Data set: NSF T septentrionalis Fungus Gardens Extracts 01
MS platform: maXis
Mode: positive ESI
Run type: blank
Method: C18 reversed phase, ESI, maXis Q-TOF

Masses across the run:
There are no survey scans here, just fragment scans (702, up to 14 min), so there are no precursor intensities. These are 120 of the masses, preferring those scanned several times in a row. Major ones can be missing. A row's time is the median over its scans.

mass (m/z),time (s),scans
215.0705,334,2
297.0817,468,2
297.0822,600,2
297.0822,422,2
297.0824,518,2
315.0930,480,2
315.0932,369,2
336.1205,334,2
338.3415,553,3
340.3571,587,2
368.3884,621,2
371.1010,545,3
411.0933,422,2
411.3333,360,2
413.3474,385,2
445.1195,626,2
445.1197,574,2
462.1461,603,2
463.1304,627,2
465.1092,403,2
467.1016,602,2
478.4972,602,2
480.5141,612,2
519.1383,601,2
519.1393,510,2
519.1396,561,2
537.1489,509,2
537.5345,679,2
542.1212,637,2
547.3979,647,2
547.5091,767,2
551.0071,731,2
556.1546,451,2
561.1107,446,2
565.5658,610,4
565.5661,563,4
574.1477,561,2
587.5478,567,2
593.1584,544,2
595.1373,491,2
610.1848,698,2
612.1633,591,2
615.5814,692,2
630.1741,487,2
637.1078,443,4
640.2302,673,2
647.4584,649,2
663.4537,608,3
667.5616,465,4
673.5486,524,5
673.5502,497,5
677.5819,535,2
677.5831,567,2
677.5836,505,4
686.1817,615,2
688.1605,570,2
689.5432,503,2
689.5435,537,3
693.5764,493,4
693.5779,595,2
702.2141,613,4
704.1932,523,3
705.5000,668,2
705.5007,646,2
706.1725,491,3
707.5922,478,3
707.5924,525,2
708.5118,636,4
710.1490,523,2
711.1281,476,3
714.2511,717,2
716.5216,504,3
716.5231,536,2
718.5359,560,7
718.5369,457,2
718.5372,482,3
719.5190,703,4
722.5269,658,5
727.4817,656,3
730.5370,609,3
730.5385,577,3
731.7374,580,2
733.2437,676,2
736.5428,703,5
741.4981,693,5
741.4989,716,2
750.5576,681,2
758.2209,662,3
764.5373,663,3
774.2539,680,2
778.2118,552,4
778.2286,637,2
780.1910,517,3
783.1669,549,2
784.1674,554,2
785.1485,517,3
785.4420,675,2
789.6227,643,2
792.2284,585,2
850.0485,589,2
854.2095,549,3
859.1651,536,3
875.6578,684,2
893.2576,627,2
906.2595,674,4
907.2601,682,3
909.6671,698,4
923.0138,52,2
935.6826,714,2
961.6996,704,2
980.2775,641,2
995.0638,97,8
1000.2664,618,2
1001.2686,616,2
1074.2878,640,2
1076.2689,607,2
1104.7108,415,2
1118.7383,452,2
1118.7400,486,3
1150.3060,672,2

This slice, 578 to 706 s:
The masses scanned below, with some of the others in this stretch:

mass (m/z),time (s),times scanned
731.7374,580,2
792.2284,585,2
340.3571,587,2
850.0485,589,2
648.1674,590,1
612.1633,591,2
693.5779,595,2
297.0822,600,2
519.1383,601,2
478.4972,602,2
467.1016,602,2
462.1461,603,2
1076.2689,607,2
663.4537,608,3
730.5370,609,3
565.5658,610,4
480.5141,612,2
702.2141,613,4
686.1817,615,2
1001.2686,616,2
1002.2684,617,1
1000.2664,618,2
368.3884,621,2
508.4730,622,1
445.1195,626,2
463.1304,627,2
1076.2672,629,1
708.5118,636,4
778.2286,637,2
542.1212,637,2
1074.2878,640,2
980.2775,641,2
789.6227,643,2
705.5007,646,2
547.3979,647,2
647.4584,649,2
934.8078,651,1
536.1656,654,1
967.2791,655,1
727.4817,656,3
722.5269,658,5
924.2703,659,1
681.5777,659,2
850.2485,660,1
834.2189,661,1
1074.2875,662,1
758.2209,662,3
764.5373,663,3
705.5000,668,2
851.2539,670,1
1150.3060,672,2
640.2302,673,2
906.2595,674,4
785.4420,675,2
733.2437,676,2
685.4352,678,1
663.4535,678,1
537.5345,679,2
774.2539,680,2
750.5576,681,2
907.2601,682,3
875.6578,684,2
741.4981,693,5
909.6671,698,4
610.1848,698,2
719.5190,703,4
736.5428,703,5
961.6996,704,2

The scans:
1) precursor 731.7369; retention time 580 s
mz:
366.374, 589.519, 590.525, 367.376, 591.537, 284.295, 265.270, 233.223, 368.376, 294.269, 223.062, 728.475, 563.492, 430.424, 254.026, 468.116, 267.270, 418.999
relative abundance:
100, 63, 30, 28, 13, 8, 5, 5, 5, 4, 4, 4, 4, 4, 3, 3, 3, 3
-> Tentative composition C48H95N2O2+. This scan alone may not settle the call. Much of the strong signal is not assigned to this ion.

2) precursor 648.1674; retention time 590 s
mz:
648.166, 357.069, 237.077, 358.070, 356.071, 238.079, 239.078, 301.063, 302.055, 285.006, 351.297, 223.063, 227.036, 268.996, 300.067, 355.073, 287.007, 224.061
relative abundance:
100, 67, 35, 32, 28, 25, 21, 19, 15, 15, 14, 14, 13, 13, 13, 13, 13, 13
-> Candidate ion formulas, none certain: C28H30N3O15+, score 0.14.

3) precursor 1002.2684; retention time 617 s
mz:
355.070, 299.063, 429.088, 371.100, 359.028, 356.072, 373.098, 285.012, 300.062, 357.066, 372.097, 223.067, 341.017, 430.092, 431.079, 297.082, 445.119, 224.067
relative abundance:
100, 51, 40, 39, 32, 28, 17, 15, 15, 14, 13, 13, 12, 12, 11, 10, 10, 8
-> Reads as siloxane background ion.

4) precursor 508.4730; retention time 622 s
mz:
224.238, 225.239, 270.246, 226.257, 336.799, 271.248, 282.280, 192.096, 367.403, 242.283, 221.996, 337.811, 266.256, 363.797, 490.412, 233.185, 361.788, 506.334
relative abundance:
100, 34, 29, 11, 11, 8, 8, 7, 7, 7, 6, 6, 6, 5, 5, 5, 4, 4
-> A weak lead: Cer 32:2;O2, C32H61NO3, [M+H]+. This scan alone may not settle the call.
Peak assignments: 224.238 C15H30N+; 282.280 C18H36NO+

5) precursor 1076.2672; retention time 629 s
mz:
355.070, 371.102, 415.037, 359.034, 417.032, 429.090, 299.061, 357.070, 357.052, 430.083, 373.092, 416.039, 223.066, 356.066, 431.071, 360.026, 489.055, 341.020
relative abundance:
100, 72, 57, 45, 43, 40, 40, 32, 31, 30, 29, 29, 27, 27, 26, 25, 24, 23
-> Reads as siloxane background ion. This scan alone may not settle the call.

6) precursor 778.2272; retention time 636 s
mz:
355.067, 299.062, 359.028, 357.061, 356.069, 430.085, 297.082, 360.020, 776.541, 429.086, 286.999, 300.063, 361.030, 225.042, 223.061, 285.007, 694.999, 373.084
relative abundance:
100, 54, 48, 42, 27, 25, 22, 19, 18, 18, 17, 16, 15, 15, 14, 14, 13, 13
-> Reads as siloxane background ion. This scan alone may not settle the call.

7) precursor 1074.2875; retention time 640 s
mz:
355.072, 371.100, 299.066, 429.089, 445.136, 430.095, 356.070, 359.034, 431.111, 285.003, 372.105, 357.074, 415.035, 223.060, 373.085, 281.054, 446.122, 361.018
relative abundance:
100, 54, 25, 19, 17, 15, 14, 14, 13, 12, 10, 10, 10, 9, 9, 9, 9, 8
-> Reads as siloxane background ion.

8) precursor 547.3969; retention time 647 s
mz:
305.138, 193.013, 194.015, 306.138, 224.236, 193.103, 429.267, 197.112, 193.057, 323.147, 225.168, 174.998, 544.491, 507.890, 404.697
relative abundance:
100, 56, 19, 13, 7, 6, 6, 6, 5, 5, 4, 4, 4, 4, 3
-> Ion C33H55O6+, likely [M+H]+ of C33H54O6; structure open. This scan alone may not settle the call.
Peak assignments: 193.013 C9H5O5+; 305.138 C17H21O5+
Candidates for C33H54O6 [M+H]+, with the chance of each: trioctyl benzene-1,2,4-tricarboxylate, CCCCCCCCOC(=O)c1ccc(C(=O)OCCCCCCCC)c(C(=O)OCCCCCCCC)c1: 26%; Tris(2-ethylhexyl)trimellitate, CCCCC(CC)COC(=O)c1ccc(C(=O)OCC(CC)CCCC)c(C(=O)OCC(CC)CCCC)c1: 24%; none of these: 50%

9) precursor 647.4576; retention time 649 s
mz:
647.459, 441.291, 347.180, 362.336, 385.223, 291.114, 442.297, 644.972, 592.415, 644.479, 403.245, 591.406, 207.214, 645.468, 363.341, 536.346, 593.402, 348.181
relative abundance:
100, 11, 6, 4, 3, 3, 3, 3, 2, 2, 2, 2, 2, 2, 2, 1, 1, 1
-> Tentative composition C42H64O3P+. This scan alone may not settle the call.

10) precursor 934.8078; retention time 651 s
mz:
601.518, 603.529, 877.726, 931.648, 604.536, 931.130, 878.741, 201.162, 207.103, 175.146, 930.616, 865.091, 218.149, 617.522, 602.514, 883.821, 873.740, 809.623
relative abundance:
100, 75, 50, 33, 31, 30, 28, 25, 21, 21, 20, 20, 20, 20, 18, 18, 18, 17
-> Tentative composition C57H108NO8+. This scan alone may not settle the call.

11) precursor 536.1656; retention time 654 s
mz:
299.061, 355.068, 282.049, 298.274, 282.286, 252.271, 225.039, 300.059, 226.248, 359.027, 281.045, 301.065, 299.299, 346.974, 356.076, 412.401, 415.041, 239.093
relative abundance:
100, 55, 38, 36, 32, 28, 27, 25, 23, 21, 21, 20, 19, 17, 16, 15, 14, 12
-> Reads as siloxane background ion. This scan alone may not settle the call.

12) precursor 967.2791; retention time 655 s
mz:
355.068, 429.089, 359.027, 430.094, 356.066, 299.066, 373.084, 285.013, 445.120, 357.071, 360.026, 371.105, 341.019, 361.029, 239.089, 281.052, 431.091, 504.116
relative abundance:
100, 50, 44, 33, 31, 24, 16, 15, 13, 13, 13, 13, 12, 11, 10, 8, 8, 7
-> Reads as siloxane background ion.

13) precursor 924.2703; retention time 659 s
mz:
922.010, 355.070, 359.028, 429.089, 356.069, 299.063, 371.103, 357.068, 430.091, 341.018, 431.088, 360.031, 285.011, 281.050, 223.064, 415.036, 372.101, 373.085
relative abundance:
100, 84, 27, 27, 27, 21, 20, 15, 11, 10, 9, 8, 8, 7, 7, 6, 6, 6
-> Reads as siloxane background ion.

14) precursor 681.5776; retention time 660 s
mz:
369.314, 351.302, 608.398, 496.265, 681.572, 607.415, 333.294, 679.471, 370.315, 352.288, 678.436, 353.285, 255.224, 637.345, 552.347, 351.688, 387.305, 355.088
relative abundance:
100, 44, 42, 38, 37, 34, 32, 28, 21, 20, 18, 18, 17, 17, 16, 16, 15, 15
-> Tentative composition C40H77N2O6+. Much of the strong signal is not assigned to this ion.

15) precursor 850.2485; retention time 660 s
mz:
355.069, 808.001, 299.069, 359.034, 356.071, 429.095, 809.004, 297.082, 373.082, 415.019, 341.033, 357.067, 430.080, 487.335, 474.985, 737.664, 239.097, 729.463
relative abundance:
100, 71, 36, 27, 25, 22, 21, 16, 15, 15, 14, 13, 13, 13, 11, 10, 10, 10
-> Reads as siloxane background ion. This scan alone may not settle the call.

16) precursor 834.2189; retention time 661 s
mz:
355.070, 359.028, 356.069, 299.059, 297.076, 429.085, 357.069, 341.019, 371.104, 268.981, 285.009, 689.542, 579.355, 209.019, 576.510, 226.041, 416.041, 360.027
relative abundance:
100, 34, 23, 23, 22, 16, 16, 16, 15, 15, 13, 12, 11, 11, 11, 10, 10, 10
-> Reads as siloxane background ion. This scan alone may not settle the call.

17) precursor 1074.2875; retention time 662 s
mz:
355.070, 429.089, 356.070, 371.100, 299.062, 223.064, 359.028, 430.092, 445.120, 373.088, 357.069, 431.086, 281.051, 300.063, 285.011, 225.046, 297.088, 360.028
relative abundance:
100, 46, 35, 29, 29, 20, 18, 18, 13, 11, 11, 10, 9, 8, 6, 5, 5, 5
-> Reads as siloxane background ion.

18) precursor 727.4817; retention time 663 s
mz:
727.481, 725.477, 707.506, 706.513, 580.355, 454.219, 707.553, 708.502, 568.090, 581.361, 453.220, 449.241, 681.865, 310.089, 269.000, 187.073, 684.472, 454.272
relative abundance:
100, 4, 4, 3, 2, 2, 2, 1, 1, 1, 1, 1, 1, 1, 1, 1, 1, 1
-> Tentative composition C45H69NaO4P+. Another ion of the same compound would help confirm this.

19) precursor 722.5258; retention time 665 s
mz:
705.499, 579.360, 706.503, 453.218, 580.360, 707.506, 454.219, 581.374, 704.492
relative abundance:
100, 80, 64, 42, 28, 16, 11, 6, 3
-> Precursor loses NH3 to 705.499. Candidate ion formulas, none certain: C47H68N3O3+, score 0.47.

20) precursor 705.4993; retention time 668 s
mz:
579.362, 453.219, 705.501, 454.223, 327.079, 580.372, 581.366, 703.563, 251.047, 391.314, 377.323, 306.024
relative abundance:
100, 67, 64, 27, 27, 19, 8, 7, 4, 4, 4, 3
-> Tentative composition C45H70O4P+.
Peak assignments: 251.047 C12H12O4P+; 453.219 C27H34O4P+; 579.362 C36H52O4P+; 705.501 C45H70O4P+ (precursor)
Candidates for C45H69O4P [M+H]+, with the chance of each: tris(4-nonylphenyl) phosphate, CCCCCCCCCc1ccc(OP(=O)(Oc2ccc(CCCCCCCCC)cc2)Oc2ccc(CCCCCCCCC)cc2)cc1: 9%; tris(2-nonylphenyl) phosphate, CCCCCCCCCc1ccccc1OP(=O)(Oc1ccccc1CCCCCCCCC)Oc1ccccc1CCCCCCCCC: 4%; none of these: 87%

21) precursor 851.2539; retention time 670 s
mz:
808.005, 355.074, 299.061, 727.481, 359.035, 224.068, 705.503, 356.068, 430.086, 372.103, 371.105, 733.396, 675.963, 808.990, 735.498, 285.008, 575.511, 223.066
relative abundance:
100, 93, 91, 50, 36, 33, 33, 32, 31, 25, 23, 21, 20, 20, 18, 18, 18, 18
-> Tentative composition C44H44NaO16+. This scan alone may not settle the call.
Peak assignments: 224.068 C11H12O5+•; 285.008 C7H9O12+; 299.061 C9H15O11+; 356.068 C22H12O5+•; 359.035 C15H12NaO9+; 430.086 C19H19NaO10+•

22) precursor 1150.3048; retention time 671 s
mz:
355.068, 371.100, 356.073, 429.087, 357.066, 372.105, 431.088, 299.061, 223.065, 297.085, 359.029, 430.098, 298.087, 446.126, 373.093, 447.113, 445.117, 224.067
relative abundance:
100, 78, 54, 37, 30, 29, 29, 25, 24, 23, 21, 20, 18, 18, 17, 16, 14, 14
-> Reads as siloxane background ion.

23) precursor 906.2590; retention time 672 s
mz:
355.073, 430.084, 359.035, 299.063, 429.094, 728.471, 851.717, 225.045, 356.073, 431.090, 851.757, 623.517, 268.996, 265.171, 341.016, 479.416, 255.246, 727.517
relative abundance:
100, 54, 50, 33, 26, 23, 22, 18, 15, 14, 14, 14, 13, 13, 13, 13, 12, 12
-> Reads as siloxane background ion. This scan alone may not settle the call.

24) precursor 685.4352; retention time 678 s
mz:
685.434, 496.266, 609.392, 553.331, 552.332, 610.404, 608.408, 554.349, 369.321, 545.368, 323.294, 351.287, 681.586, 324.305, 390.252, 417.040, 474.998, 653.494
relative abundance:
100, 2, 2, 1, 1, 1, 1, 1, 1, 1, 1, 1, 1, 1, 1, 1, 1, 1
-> Tentative composition C42H63NaO4P+. Another ion of the same compound would help confirm this.

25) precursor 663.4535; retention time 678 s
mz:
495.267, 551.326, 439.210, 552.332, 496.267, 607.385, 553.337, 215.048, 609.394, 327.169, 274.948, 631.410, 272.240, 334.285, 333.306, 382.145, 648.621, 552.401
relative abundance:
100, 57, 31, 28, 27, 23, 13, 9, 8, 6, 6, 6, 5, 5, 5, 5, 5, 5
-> Tentatively Tris(2,4-di-tert-butylphenyl)phosphate, CC(C)(C)c1ccc(OP(=O)(Oc2ccc(C(C)(C)C)cc2C(C)(C)C)Oc2ccc(C(C)(C)C)cc2C(C)(C)C)c(C(C)(C)C)c1 or a related isomer (C42H63O4P, [M+H]+). This scan alone may not settle the call.
Peak assignments: 495.267 C30H40O4P+; 551.326 C34H48O4P+
Candidates for C42H63O4P [M+H]+, with the chance of each: Tris(2,4-di-tert-butylphenyl)phosphate, CC(C)(C)c1ccc(OP(=O)(Oc2ccc(C(C)(C)C)cc2C(C)(C)C)Oc2ccc(C(C)(C)C)cc2C(C)(C)C)c(C(C)(C)C)c1: 30%; tris(2,5-ditert-butylphenyl) phosphate, CC(C)(C)c1ccc(C(C)(C)C)c(OP(=O)(Oc2cc(C(C)(C)C)ccc2C(C)(C)C)Oc2cc(C(C)(C)C)ccc2C(C)(C)C)c1: 3%; none of these: 67%

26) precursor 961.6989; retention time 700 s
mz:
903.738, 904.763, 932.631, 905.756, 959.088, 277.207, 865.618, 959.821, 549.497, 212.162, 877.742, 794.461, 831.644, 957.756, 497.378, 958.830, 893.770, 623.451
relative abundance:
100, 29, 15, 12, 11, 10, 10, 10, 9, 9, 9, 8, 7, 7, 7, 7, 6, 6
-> Tentative composition C55H98N2O9P+. Much of the strong signal is not assigned to this ion.

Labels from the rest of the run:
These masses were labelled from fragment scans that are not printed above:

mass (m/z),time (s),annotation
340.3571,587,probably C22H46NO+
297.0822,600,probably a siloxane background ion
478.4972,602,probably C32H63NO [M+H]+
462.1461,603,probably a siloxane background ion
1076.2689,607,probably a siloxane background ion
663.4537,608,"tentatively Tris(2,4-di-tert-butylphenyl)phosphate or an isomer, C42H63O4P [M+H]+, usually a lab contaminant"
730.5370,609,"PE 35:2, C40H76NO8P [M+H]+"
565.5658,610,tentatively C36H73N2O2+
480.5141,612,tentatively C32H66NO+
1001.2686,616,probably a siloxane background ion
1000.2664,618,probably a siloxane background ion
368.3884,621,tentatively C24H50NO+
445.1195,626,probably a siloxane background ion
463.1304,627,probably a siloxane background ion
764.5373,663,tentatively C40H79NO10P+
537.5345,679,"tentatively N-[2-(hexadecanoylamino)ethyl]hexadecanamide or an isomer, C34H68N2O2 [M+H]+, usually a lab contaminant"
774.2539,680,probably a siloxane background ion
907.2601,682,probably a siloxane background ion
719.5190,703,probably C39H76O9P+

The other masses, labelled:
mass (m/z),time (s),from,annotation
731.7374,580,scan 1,tentatively C48H95N2O2+ (the spectrum may be mixed)
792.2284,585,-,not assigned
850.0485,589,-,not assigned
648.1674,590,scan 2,not assigned
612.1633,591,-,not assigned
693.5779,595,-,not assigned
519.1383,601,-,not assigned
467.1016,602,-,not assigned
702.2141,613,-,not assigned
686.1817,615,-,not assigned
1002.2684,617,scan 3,probably a siloxane background ion
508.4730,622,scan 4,"tentatively Cer 32:2;O2, C32H61NO3 [M+H]+"
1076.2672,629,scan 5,probably a siloxane background ion
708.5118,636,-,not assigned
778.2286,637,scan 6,probably a siloxane background ion
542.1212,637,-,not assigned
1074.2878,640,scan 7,probably a siloxane background ion
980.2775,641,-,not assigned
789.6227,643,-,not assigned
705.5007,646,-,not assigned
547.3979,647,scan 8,probably C33H54O6 [M+H]+
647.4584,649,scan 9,tentatively C42H64O3P+
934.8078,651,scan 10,tentatively C57H108NO8+
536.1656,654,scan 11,probably a siloxane background ion
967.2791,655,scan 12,probably a siloxane background ion
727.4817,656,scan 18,tentatively C45H69NaO4P+
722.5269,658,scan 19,not assigned
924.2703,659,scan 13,probably a siloxane background ion
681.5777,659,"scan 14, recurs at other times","tentatively C40H77N2O6+ (the spectrum may be mixed) (perhaps background, or a peak's tail)"
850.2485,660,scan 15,probably a siloxane background ion
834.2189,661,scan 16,probably a siloxane background ion
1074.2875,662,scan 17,probably a siloxane background ion
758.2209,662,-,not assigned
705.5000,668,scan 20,tentatively C45H70O4P+
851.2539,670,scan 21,tentatively C44H44NaO16+
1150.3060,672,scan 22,probably a siloxane background ion
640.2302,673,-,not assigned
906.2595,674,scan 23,probably a siloxane background ion
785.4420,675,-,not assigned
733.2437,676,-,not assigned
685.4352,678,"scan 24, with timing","probably [M+Na]+ of the molecule that gives 663.4535 (tentatively Tris(2,4-di-tert-butylphenyl)phosphate or an isomer), usually a lab contaminant"
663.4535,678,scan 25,"tentatively Tris(2,4-di-tert-butylphenyl)phosphate or an isomer, C42H63O4P [M+H]+, usually a lab contaminant"
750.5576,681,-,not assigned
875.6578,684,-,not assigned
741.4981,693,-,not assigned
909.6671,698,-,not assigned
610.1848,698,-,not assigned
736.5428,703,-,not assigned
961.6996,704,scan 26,tentatively C55H98N2O9P+ (the spectrum may be mixed)

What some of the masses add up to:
- At 678 s, 2 masses probably come from one molecule, tentatively Tris(2,4-di-tert-butylphenyl)phosphate or an isomer (C42H63O4P), usually a lab contaminant: 663.4535 [M+H]+ and 685.4352 [M+Na]+.